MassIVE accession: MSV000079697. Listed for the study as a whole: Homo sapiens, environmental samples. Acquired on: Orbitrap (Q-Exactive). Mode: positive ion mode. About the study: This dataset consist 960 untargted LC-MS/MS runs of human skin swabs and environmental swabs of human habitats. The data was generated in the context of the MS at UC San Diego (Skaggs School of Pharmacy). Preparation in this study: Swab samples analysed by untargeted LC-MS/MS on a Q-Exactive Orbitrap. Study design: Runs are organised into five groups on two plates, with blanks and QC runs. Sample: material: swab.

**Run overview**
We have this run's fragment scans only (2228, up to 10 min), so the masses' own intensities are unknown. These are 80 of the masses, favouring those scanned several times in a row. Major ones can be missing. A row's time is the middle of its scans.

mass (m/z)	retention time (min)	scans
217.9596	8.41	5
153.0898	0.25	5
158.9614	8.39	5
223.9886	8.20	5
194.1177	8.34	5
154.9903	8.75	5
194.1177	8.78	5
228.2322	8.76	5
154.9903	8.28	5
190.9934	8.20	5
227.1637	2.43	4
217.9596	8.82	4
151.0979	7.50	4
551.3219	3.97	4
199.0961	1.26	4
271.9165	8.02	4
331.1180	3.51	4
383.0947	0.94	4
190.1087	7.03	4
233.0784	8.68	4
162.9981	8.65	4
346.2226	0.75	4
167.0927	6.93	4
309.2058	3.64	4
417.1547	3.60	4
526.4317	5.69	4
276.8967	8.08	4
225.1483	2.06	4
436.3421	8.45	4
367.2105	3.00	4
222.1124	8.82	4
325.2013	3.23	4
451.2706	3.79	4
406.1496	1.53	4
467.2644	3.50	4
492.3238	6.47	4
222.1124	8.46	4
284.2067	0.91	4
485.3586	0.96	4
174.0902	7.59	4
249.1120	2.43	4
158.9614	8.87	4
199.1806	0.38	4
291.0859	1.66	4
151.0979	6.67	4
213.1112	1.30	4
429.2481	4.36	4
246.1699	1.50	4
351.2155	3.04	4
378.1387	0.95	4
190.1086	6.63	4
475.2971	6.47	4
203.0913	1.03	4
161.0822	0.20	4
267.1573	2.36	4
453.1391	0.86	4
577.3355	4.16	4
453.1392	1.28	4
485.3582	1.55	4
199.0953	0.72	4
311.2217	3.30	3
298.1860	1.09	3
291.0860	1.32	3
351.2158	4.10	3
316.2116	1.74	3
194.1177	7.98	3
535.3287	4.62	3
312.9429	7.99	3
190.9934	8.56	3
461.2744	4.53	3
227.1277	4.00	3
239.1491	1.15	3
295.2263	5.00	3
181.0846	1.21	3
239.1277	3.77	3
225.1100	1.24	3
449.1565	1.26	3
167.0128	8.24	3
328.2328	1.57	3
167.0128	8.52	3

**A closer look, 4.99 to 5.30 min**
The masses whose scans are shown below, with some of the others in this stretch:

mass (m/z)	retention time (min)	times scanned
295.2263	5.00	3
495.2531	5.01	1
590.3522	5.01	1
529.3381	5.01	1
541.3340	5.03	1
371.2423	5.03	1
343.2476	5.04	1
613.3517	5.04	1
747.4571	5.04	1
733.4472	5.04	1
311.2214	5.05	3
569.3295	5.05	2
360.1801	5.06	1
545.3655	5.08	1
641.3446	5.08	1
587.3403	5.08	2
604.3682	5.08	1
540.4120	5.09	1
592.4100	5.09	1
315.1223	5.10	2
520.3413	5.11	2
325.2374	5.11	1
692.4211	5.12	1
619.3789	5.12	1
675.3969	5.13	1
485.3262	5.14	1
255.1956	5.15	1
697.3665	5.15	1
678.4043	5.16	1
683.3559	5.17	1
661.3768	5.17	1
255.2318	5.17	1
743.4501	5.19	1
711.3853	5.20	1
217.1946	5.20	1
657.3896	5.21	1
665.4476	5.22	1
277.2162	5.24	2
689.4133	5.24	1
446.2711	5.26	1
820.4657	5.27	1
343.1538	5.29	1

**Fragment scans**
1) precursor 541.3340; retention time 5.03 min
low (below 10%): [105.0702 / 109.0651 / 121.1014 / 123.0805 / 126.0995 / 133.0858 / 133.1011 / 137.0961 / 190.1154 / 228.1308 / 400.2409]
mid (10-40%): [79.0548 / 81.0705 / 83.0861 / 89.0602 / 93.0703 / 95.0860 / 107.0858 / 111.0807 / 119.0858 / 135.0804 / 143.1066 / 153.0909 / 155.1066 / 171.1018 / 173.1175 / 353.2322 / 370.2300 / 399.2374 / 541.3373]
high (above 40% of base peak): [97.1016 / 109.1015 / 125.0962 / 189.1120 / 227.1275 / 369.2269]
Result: Ion formula probably C27H50NaO9+. The call may need more than this one scan.
Chance of each structure for C27H50O9 [M+Na]+:
- CCCCCCCCC(CC(=O)O)OC(=O)CC(CCCCCCC)OC1OC(C)C(O)C(O)C1O (in silico), p=0.09
- CCCCCCCC(CC(=O)OC)OC(=O)CC(CCCCCCC)OC1OC(C)C(O)C(O)C1O (in silico), p=0.03
- none of these, p=0.88
Fragment ions:
- m/z 79.0548 C6H7+
- m/z 81.0705 C6H9+
- m/z 83.0861 C6H11+
- m/z 89.0602 C4H9O2+
- m/z 93.0703 C7H9+
- m/z 95.0860 C7H11+
- m/z 97.1016 C7H13+
- m/z 105.0702 C8H9+
- m/z 107.0858 C8H11+
- m/z 109.0651 C7H9O+
- m/z 109.1015 C8H13+
- m/z 111.0807 C7H11O+
- m/z 119.0858 C9H11+
- m/z 133.0858 C6H13O3+
- m/z 133.1011 C10H13+
- m/z 137.0961 C9H13O+
- m/z 143.1066 C8H15O2+
- m/z 153.0909 C9H13O2+
- m/z 155.1066 C9H15O2+
- m/z 171.1018 C9H15O3+
- m/z 173.1175 C9H17O3+
- m/z 189.1120 C9H17O4+
- m/z 227.1275 C12H19O4+
- m/z 353.2322 C20H33O5+
- m/z 541.3373 C27H50NaO9+ precursor

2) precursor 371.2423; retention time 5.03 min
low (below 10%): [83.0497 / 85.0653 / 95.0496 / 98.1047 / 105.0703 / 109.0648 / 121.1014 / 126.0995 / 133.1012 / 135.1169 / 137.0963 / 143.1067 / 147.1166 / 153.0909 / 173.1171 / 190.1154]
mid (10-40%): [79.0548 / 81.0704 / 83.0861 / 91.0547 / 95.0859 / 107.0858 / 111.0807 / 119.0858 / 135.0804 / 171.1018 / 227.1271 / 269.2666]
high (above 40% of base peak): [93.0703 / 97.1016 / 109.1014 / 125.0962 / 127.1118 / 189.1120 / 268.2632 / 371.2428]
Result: C20H35O6+; most likely C20H34O6 as [M+H]+. No structure assigned.
Fragment ions:
- m/z 79.0548 C6H7+
- m/z 81.0704 C6H9+
- m/z 83.0497 C5H7O+
- m/z 83.0861 C6H11+
- m/z 85.0653 C5H9O+
- m/z 91.0547 C7H7+
- m/z 93.0703 C7H9+
- m/z 95.0496 C6H7O+
- m/z 95.0859 C7H11+
- m/z 97.1016 C7H13+
- m/z 105.0703 C8H9+
- m/z 107.0858 C8H11+
- m/z 109.0648 C7H9O+
- m/z 109.1014 C8H13+
- m/z 111.0807 C7H11O+
- m/z 119.0858 C9H11+
- m/z 127.1118 C8H15O+
- m/z 133.1012 C10H13+
- m/z 135.1169 C10H15+
- m/z 137.0963 C9H13O+
- m/z 143.1067 C8H15O2+
- m/z 147.1166 C11H15+
- m/z 153.0909 C9H13O2+
- m/z 171.1018 C9H15O3+
- m/z 173.1171 C9H17O3+
- m/z 189.1120 C9H17O4+
- m/z 227.1271 C12H19O4+
- m/z 371.2428 C20H35O6+ precursor

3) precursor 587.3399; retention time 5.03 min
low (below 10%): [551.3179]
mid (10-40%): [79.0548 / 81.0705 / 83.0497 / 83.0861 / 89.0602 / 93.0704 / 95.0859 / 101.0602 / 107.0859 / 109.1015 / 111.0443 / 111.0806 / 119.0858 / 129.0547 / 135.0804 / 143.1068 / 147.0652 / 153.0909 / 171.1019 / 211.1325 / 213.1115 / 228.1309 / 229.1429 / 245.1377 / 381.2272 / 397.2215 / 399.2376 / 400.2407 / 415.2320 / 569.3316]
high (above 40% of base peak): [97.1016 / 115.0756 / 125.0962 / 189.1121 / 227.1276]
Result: Ion formula probably C30H51O11+.
Fragment ions:
- m/z 79.0548 C6H7+
- m/z 81.0705 C6H9+
- m/z 83.0497 C5H7O+
- m/z 83.0861 C6H11+
- m/z 89.0602 C4H9O2+
- m/z 93.0704 C7H9+
- m/z 95.0859 C7H11+
- m/z 97.1016 C7H13+
- m/z 101.0602 C5H9O2+
- m/z 107.0859 C8H11+
- m/z 109.1015 C8H13+
- m/z 111.0443 C6H7O2+
- m/z 111.0806 C7H11O+
- m/z 115.0756 C6H11O2+
- m/z 119.0858 C9H11+
- m/z 129.0547 C6H9O3+
- m/z 143.1068 C8H15O2+
- m/z 147.0652 C6H11O4+
- m/z 153.0909 C9H13O2+
- m/z 171.1019 C9H15O3+
- m/z 189.1121 C9H17O4+
- m/z 211.1325 C12H19O3+
- m/z 213.1115 C11H17O4+
- m/z 227.1276 C12H19O4+
- m/z 229.1429 C12H21O4+
- m/z 245.1377 C12H21O5+
- m/z 381.2272 C21H33O6+
- m/z 397.2215 C21H33O7+
- m/z 399.2376 C21H35O7+
- m/z 415.2320 C21H35O8+
- m/z 569.3316 C30H49O10+ (H2O lost)

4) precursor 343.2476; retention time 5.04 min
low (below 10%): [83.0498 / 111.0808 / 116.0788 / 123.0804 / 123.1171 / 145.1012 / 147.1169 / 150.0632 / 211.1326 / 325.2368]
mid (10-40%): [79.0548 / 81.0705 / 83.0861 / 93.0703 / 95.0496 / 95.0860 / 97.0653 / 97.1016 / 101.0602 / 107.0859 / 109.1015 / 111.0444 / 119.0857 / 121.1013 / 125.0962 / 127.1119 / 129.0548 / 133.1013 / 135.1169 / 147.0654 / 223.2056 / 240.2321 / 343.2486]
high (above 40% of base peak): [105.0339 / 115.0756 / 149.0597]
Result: C19H35O5+; most likely C19H34O5 as [M+H]+. No structure assigned.
Fragment ions:
- m/z 79.0548 C6H7+
- m/z 81.0705 C6H9+
- m/z 83.0498 C5H7O+
- m/z 83.0861 C6H11+
- m/z 93.0703 C7H9+
- m/z 95.0496 C6H7O+
- m/z 95.0860 C7H11+
- m/z 97.0653 C6H9O+
- m/z 97.1016 C7H13+
- m/z 101.0602 C5H9O2+
- m/z 105.0339 C7H5O+
- m/z 107.0859 C8H11+
- m/z 109.1015 C8H13+
- m/z 111.0444 C6H7O2+
- m/z 111.0808 C7H11O+
- m/z 115.0756 C6H11O2+
- m/z 119.0857 C9H11+
- m/z 123.1171 C9H15+
- m/z 127.1119 C8H15O+
- m/z 129.0548 C6H9O3+
- m/z 133.1013 C10H13+
- m/z 135.1169 C10H15+
- m/z 145.1012 C11H13+
- m/z 147.0654 C6H11O4+
- m/z 147.1169 C11H15+
- m/z 149.0597 C9H9O2+
- m/z 211.1326 C12H19O3+
- m/z 223.2056 C15H27O+
- m/z 325.2368 C19H33O4+ (H2O lost)
- m/z 343.2486 C19H35O5+ precursor

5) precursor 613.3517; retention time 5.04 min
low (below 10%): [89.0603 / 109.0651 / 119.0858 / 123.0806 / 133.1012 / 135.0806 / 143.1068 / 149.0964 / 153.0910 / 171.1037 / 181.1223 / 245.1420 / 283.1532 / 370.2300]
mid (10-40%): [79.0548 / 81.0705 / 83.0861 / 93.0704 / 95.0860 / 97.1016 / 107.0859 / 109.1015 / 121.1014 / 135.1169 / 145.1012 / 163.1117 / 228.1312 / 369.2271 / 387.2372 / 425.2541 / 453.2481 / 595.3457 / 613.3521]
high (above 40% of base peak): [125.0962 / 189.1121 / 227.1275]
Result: Small ions: 145.1012 C11H13+, 143.1068 C8H15O2+, 135.1169 C10H15+, 133.1012 C10H13+, 119.0858 C9H11+, 109.1015 C8H13+, 109.0651 C7H9O+, 107.0859 C8H11+, 97.1016 C7H13+, 95.0860 C7H11+, 93.0704 C7H9+, 89.0603 C4H9O2+, 83.0861 C6H11+, 81.0705 C6H9+, 79.0548 C6H7+.

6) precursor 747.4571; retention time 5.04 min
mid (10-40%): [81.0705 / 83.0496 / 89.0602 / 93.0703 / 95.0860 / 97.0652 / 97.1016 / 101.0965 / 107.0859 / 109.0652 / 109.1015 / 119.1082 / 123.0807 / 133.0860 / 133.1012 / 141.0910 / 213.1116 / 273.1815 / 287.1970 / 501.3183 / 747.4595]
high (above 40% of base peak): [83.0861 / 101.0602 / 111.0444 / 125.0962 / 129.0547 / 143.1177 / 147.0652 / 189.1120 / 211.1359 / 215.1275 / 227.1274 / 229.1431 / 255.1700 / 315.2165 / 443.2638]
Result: Small ions: 133.1012 C10H13+, 133.0860 C6H13O3+, 129.0547 C6H9O3+, 111.0444 C6H7O2+, 109.1015 C8H13+, 109.0652 C7H9O+, 107.0859 C8H11+, 101.0965 C6H13O+, 101.0602 C5H9O2+, 97.1016 C7H13+, 97.0652 C6H9O+, 95.0860 C7H11+, 93.0703 C7H9+, 89.0602 C4H9O2+, 83.0861 C6H11+, 83.0496 C5H7O+, 81.0705 C6H9+.

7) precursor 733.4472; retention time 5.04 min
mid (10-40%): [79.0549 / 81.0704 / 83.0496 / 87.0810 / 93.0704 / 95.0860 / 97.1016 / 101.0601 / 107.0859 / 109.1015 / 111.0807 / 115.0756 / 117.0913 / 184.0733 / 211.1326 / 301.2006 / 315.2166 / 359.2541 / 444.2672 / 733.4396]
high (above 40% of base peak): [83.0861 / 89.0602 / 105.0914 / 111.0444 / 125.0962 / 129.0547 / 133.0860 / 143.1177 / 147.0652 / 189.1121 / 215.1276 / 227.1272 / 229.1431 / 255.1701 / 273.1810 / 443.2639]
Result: Ion formula probably C36H65N2O13+. Another ion of the same compound would help confirm this.
Fragment ions:
- m/z 79.0549 C6H7+
- m/z 81.0704 C6H9+
- m/z 83.0496 C5H7O+
- m/z 83.0861 C6H11+
- m/z 87.0810 C5H11O+
- m/z 89.0602 C4H9O2+
- m/z 93.0704 C7H9+
- m/z 95.0860 C7H11+
- m/z 97.1016 C7H13+
- m/z 101.0601 C5H9O2+
- m/z 105.0914 C5H13O2+
- m/z 107.0859 C8H11+
- m/z 109.1015 C8H13+
- m/z 111.0444 C6H7O2+
- m/z 111.0807 C7H11O+
- m/z 115.0756 C6H11O2+
- m/z 117.0913 C6H13O2+
- m/z 129.0547 C6H9O3+
- m/z 133.0860 C6H13O3+
- m/z 143.1177 C7H15N2O+
- m/z 147.0652 C6H11O4+
- m/z 189.1121 C9H17O4+
- m/z 211.1326 C12H19O3+
- m/z 215.1276 C11H19O4+
- m/z 227.1272 C12H19O4+
- m/z 229.1431 C12H21O4+
- m/z 255.1701 C13H23N2O3+
- m/z 273.1810 C13H25N2O4+
- m/z 301.2006 C16H29O5+
- m/z 315.2166 C17H31O5+
- m/z 359.2541 C18H35N2O5+
- m/z 443.2639 C23H39O8+

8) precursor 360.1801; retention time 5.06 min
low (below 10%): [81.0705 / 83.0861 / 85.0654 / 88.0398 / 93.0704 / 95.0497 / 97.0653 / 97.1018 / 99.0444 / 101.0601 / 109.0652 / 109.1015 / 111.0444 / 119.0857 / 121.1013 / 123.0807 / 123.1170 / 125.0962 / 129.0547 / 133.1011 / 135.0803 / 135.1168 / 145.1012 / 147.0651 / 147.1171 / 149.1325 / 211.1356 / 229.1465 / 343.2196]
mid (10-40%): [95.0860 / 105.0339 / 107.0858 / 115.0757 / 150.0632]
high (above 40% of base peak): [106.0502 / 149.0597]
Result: Ion formula probably C20H26NO5+. This scan alone may not settle the call.
Fragment ions:
- m/z 81.0705 C6H9+
- m/z 83.0861 C6H11+
- m/z 85.0654 C5H9O+
- m/z 93.0704 C7H9+
- m/z 95.0497 C6H7O+
- m/z 95.0860 C7H11+
- m/z 97.0653 C6H9O+
- m/z 99.0444 C5H7O2+
- m/z 101.0601 C5H9O2+
- m/z 105.0339 C7H5O+
- m/z 107.0858 C8H11+
- m/z 109.0652 C7H9O+
- m/z 109.1015 C8H13+
- m/z 111.0444 C6H7O2+
- m/z 115.0757 C6H11O2+
- m/z 119.0857 C9H11+
- m/z 129.0547 C6H9O3+
- m/z 133.1011 C10H13+
- m/z 135.1168 C10H15+
- m/z 145.1012 C11H13+
- m/z 147.0651 C6H11O4+
- m/z 147.1171 C11H15+
- m/z 149.0597 C9H9O2+
- m/z 149.1325 C11H17+

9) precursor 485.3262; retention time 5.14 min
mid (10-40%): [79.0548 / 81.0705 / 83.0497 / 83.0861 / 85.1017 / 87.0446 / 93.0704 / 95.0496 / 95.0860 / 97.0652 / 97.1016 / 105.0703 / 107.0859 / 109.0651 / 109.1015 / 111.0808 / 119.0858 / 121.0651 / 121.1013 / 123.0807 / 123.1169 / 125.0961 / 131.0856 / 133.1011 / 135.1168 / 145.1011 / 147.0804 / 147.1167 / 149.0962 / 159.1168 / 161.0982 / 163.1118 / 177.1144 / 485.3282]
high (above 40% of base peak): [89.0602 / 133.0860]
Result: Ion formula probably C30H45O5+.
Fragment ions:
- m/z 79.0548 C6H7+
- m/z 81.0705 C6H9+
- m/z 83.0497 C5H7O+
- m/z 83.0861 C6H11+
- m/z 85.1017 C6H13+
- m/z 87.0446 C4H7O2+
- m/z 93.0704 C7H9+
- m/z 95.0496 C6H7O+
- m/z 95.0860 C7H11+
- m/z 97.0652 C6H9O+
- m/z 97.1016 C7H13+
- m/z 105.0703 C8H9+
- m/z 107.0859 C8H11+
- m/z 109.0651 C7H9O+
- m/z 109.1015 C8H13+
- m/z 111.0808 C7H11O+
- m/z 119.0858 C9H11+
- m/z 121.0651 C8H9O+
- m/z 123.1169 C9H15+
- m/z 131.0856 C10H11+
- m/z 133.1011 C10H13+
- m/z 135.1168 C10H15+
- m/z 145.1011 C11H13+
- m/z 147.0804 C10H11O+
- m/z 147.1167 C11H15+
- m/z 159.1168 C12H15+
- m/z 163.1118 C11H15O+
- m/z 485.3282 C30H45O5+ precursor

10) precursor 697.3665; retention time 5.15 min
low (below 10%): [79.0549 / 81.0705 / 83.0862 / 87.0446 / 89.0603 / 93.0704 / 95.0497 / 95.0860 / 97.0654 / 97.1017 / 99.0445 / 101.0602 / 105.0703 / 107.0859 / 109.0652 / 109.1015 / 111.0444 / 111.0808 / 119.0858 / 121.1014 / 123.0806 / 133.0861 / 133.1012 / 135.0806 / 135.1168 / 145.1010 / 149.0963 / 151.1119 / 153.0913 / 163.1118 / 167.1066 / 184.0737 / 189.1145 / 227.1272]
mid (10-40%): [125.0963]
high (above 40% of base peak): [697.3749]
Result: Small ions: 151.1119 C10H15O+, 145.1010 C11H13+, 135.1168 C10H15+, 133.1012 C10H13+, 133.0861 C6H13O3+, 119.0858 C9H11+, 111.0808 C7H11O+, 111.0444 C6H7O2+, 109.1015 C8H13+, 109.0652 C7H9O+, 107.0859 C8H11+, 105.0703 C8H9+, 101.0602 C5H9O2+, 99.0445 C5H7O2+, 97.1017 C7H13+, 97.0654 C6H9O+, 95.0860 C7H11+, 95.0497 C6H7O+, 93.0704 C7H9+, 89.0603 C4H9O2+, 87.0446 C4H7O2+, 83.0862 C6H11+, 81.0705 C6H9+, 79.0549 C6H7+. Tentative formulas, best first: C32H57O16+ 0.20.

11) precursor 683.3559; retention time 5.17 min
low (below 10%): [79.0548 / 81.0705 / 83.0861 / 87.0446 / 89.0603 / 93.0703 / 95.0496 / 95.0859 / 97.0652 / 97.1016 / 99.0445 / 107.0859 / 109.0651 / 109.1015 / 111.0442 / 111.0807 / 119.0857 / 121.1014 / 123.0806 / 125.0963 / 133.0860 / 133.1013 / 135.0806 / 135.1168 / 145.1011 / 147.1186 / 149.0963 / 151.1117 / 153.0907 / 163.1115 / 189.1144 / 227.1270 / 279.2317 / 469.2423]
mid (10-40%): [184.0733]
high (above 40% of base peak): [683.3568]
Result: Small ions: 145.1011 C11H13+, 135.1168 C10H15+, 133.1013 C10H13+, 133.0860 C6H13O3+, 119.0857 C9H11+, 111.0807 C7H11O+, 111.0442 C6H7O2+, 109.1015 C8H13+, 109.0651 C7H9O+, 107.0859 C8H11+, 99.0445 C5H7O2+, 97.1016 C7H13+, 97.0652 C6H9O+, 95.0859 C7H11+, 95.0496 C6H7O+, 93.0703 C7H9+, 89.0603 C4H9O2+, 87.0446 C4H7O2+, 83.0861 C6H11+, 81.0705 C6H9+, 79.0548 C6H7+.

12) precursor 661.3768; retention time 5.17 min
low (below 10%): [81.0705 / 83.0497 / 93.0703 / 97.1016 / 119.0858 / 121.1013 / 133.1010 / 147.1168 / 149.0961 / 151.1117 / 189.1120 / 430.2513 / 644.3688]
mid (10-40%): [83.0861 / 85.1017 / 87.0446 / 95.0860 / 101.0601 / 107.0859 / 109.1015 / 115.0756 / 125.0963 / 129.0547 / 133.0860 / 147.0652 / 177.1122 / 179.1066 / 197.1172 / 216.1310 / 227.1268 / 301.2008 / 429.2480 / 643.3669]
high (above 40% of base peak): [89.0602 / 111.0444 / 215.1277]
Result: Ion formula probably C33H57O13+. Another ion of the same compound would help confirm this.
Fragment ions:
- m/z 81.0705 C6H9+
- m/z 83.0497 C5H7O+
- m/z 83.0861 C6H11+
- m/z 85.1017 C6H13+
- m/z 87.0446 C4H7O2+
- m/z 89.0602 C4H9O2+
- m/z 93.0703 C7H9+
- m/z 95.0860 C7H11+
- m/z 97.1016 C7H13+
- m/z 101.0601 C5H9O2+
- m/z 107.0859 C8H11+
- m/z 109.1015 C8H13+
- m/z 111.0444 C6H7O2+
- m/z 115.0756 C6H11O2+
- m/z 119.0858 C9H11+
- m/z 129.0547 C6H9O3+
- m/z 133.0860 C6H13O3+
- m/z 133.1010 C10H13+
- m/z 147.0652 C6H11O4+
- m/z 147.1168 C11H15+
- m/z 151.1117 C10H15O+
- m/z 177.1122 C8H17O4+
- m/z 179.1066 C11H15O2+
- m/z 189.1120 C9H17O4+
- m/z 197.1172 C11H17O3+
- m/z 215.1277 C11H19O4+
- m/z 301.2008 C16H29O5+
- m/z 429.2480 C22H37O8+
- m/z 643.3669 C33H55O12+ (H2O lost)

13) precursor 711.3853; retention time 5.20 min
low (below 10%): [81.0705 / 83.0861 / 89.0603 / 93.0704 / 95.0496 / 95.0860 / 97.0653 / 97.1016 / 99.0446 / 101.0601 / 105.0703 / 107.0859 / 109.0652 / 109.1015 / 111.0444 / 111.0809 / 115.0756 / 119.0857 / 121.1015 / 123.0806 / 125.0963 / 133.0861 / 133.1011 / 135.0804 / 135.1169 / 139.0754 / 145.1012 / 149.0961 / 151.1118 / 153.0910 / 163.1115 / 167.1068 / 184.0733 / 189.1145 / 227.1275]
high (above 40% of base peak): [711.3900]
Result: Small ions: 151.1118 C10H15O+, 145.1012 C11H13+, 135.1169 C10H15+, 133.1011 C10H13+, 133.0861 C6H13O3+, 119.0857 C9H11+, 115.0756 C6H11O2+, 111.0809 C7H11O+, 111.0444 C6H7O2+, 109.1015 C8H13+, 109.0652 C7H9O+, 107.0859 C8H11+, 105.0703 C8H9+, 101.0601 C5H9O2+, 99.0446 C5H7O2+, 97.1016 C7H13+, 97.0653 C6H9O+, 95.0860 C7H11+, 95.0496 C6H7O+, 93.0704 C7H9+, 89.0603 C4H9O2+, 83.0861 C6H11+, 81.0705 C6H9+. Tentative formulas, best first: C39H55N2O10+ 0.15.

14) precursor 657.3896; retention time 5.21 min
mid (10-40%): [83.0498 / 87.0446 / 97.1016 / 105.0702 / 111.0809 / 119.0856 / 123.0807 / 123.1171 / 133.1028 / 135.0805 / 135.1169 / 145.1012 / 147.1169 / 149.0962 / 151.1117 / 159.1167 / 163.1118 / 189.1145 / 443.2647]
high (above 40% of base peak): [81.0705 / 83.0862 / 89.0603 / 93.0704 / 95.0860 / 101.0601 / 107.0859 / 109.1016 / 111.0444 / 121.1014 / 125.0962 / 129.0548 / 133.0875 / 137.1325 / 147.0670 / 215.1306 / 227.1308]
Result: Small ions: 163.1118 C11H15O+, 159.1167 C12H15+, 147.1169 C11H15+, 145.1012 C11H13+, 137.1325 C10H17+, 135.1169 C10H15+, 129.0548 C6H9O3+, 123.1171 C9H15+, 119.0856 C9H11+, 111.0809 C7H11O+, 111.0444 C6H7O2+, 109.1016 C8H13+, 107.0859 C8H11+, 105.0702 C8H9+, 101.0601 C5H9O2+, 97.1016 C7H13+, 95.0860 C7H11+, 93.0704 C7H9+, 89.0603 C4H9O2+, 87.0446 C4H7O2+, 83.0862 C6H11+, 83.0498 C5H7O+, 81.0705 C6H9+.

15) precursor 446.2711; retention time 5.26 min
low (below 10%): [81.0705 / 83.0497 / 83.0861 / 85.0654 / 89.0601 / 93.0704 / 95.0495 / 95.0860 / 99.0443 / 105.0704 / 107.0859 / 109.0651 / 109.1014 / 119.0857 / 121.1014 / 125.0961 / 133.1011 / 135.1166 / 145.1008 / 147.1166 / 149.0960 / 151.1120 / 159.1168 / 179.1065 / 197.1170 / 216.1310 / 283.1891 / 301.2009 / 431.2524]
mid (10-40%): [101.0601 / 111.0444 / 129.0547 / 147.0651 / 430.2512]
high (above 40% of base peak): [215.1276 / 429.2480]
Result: Small ions: 133.1011 C10H13+, 129.0547 C6H9O3+, 111.0444 C6H7O2+, 109.1014 C8H13+, 107.0859 C8H11+, 101.0601 C5H9O2+, 95.0860 C7H11+, 93.0704 C7H9+, 89.0601 C4H9O2+, 81.0705 C6H9+.

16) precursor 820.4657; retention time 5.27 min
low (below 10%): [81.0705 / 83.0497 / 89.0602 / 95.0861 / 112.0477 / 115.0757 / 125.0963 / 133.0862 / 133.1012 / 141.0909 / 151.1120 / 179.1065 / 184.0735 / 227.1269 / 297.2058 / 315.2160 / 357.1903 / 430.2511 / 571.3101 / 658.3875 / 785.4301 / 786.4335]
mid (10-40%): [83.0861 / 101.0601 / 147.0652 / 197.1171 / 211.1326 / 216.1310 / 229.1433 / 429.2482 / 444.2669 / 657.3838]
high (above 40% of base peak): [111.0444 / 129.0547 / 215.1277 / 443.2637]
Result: Ion formula probably C40H70NO16+.
Fragment ions:
- m/z 83.0497 C5H7O+
- m/z 83.0861 C6H11+
- m/z 89.0602 C4H9O2+
- m/z 101.0601 C5H9O2+
- m/z 111.0444 C6H7O2+
- m/z 115.0757 C6H11O2+
- m/z 129.0547 C6H9O3+
- m/z 141.0909 C8H13O2+
- m/z 147.0652 C6H11O4+
- m/z 151.1120 C10H15O+
- m/z 179.1065 C11H15O2+
- m/z 197.1171 C11H17O3+
- m/z 211.1326 C12H19O3+
- m/z 215.1277 C11H19O4+
- m/z 227.1269 C12H19O4+
- m/z 229.1433 C12H21O4+
- m/z 297.2058 C17H29O4+
- m/z 357.1903 C18H29O7+
- m/z 429.2482 C22H37O8+
- m/z 443.2637 C23H39O8+
- m/z 571.3101 C29H47O11+
- m/z 657.3838 C34H57O12+
- m/z 785.4301 C40H65O15+ (H2O + NH3 lost)

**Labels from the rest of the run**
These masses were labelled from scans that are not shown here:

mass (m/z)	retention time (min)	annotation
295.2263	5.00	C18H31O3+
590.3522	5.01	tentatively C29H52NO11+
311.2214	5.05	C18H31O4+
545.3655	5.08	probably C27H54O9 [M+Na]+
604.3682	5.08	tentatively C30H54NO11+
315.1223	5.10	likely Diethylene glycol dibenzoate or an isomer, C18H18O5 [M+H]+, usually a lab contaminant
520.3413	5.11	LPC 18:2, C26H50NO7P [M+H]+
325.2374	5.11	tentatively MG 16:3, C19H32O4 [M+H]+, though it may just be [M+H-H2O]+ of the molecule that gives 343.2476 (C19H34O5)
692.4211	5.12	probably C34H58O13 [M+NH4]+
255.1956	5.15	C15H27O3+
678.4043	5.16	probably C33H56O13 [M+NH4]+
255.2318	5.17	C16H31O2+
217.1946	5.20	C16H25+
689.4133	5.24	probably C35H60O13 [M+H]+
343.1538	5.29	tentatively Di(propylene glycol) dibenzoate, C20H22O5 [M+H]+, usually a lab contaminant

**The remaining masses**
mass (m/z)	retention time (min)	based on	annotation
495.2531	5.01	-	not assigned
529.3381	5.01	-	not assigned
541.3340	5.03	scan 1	tentatively C27H50NaO9+
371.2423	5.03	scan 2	probably C20H34O6 [M+H]+
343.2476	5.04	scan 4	probably C19H34O5 [M+H]+
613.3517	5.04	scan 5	not assigned
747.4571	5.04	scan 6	not assigned
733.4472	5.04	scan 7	tentatively C36H65N2O13+
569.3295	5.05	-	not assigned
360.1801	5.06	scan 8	tentatively C20H26NO5+
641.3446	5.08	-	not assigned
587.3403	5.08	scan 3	tentatively C30H51O11+
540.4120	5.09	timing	probably [M+NH4]+ of the molecule that gives 545.3655 (C27H54O9)
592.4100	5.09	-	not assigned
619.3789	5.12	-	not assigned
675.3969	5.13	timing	probably [M+H]+ of the molecule that gives 692.4211 (C34H58O13)
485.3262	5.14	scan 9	tentatively C30H45O5+
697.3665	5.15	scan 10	not assigned
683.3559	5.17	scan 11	not assigned
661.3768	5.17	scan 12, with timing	probably [M+H]+ of the molecule that gives 678.4043 (C33H56O13)
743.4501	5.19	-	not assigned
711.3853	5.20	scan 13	not assigned
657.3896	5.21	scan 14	not assigned
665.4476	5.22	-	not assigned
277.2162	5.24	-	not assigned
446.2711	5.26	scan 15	not assigned
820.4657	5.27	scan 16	tentatively C40H70NO16+

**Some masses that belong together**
- At 5.08 min, 2 masses probably come from one molecule, C27H54O9: 545.3655 [M+Na]+ and 540.4120 [M+NH4]+.
- At 5.12 min, 2 masses probably come from one molecule, C34H58O13: 692.4211 [M+NH4]+ and 675.3969 [M+H]+.
- At 5.16 min, 2 masses probably come from one molecule, C33H56O13: 678.4043 [M+NH4]+ and 661.3768 [M+H]+.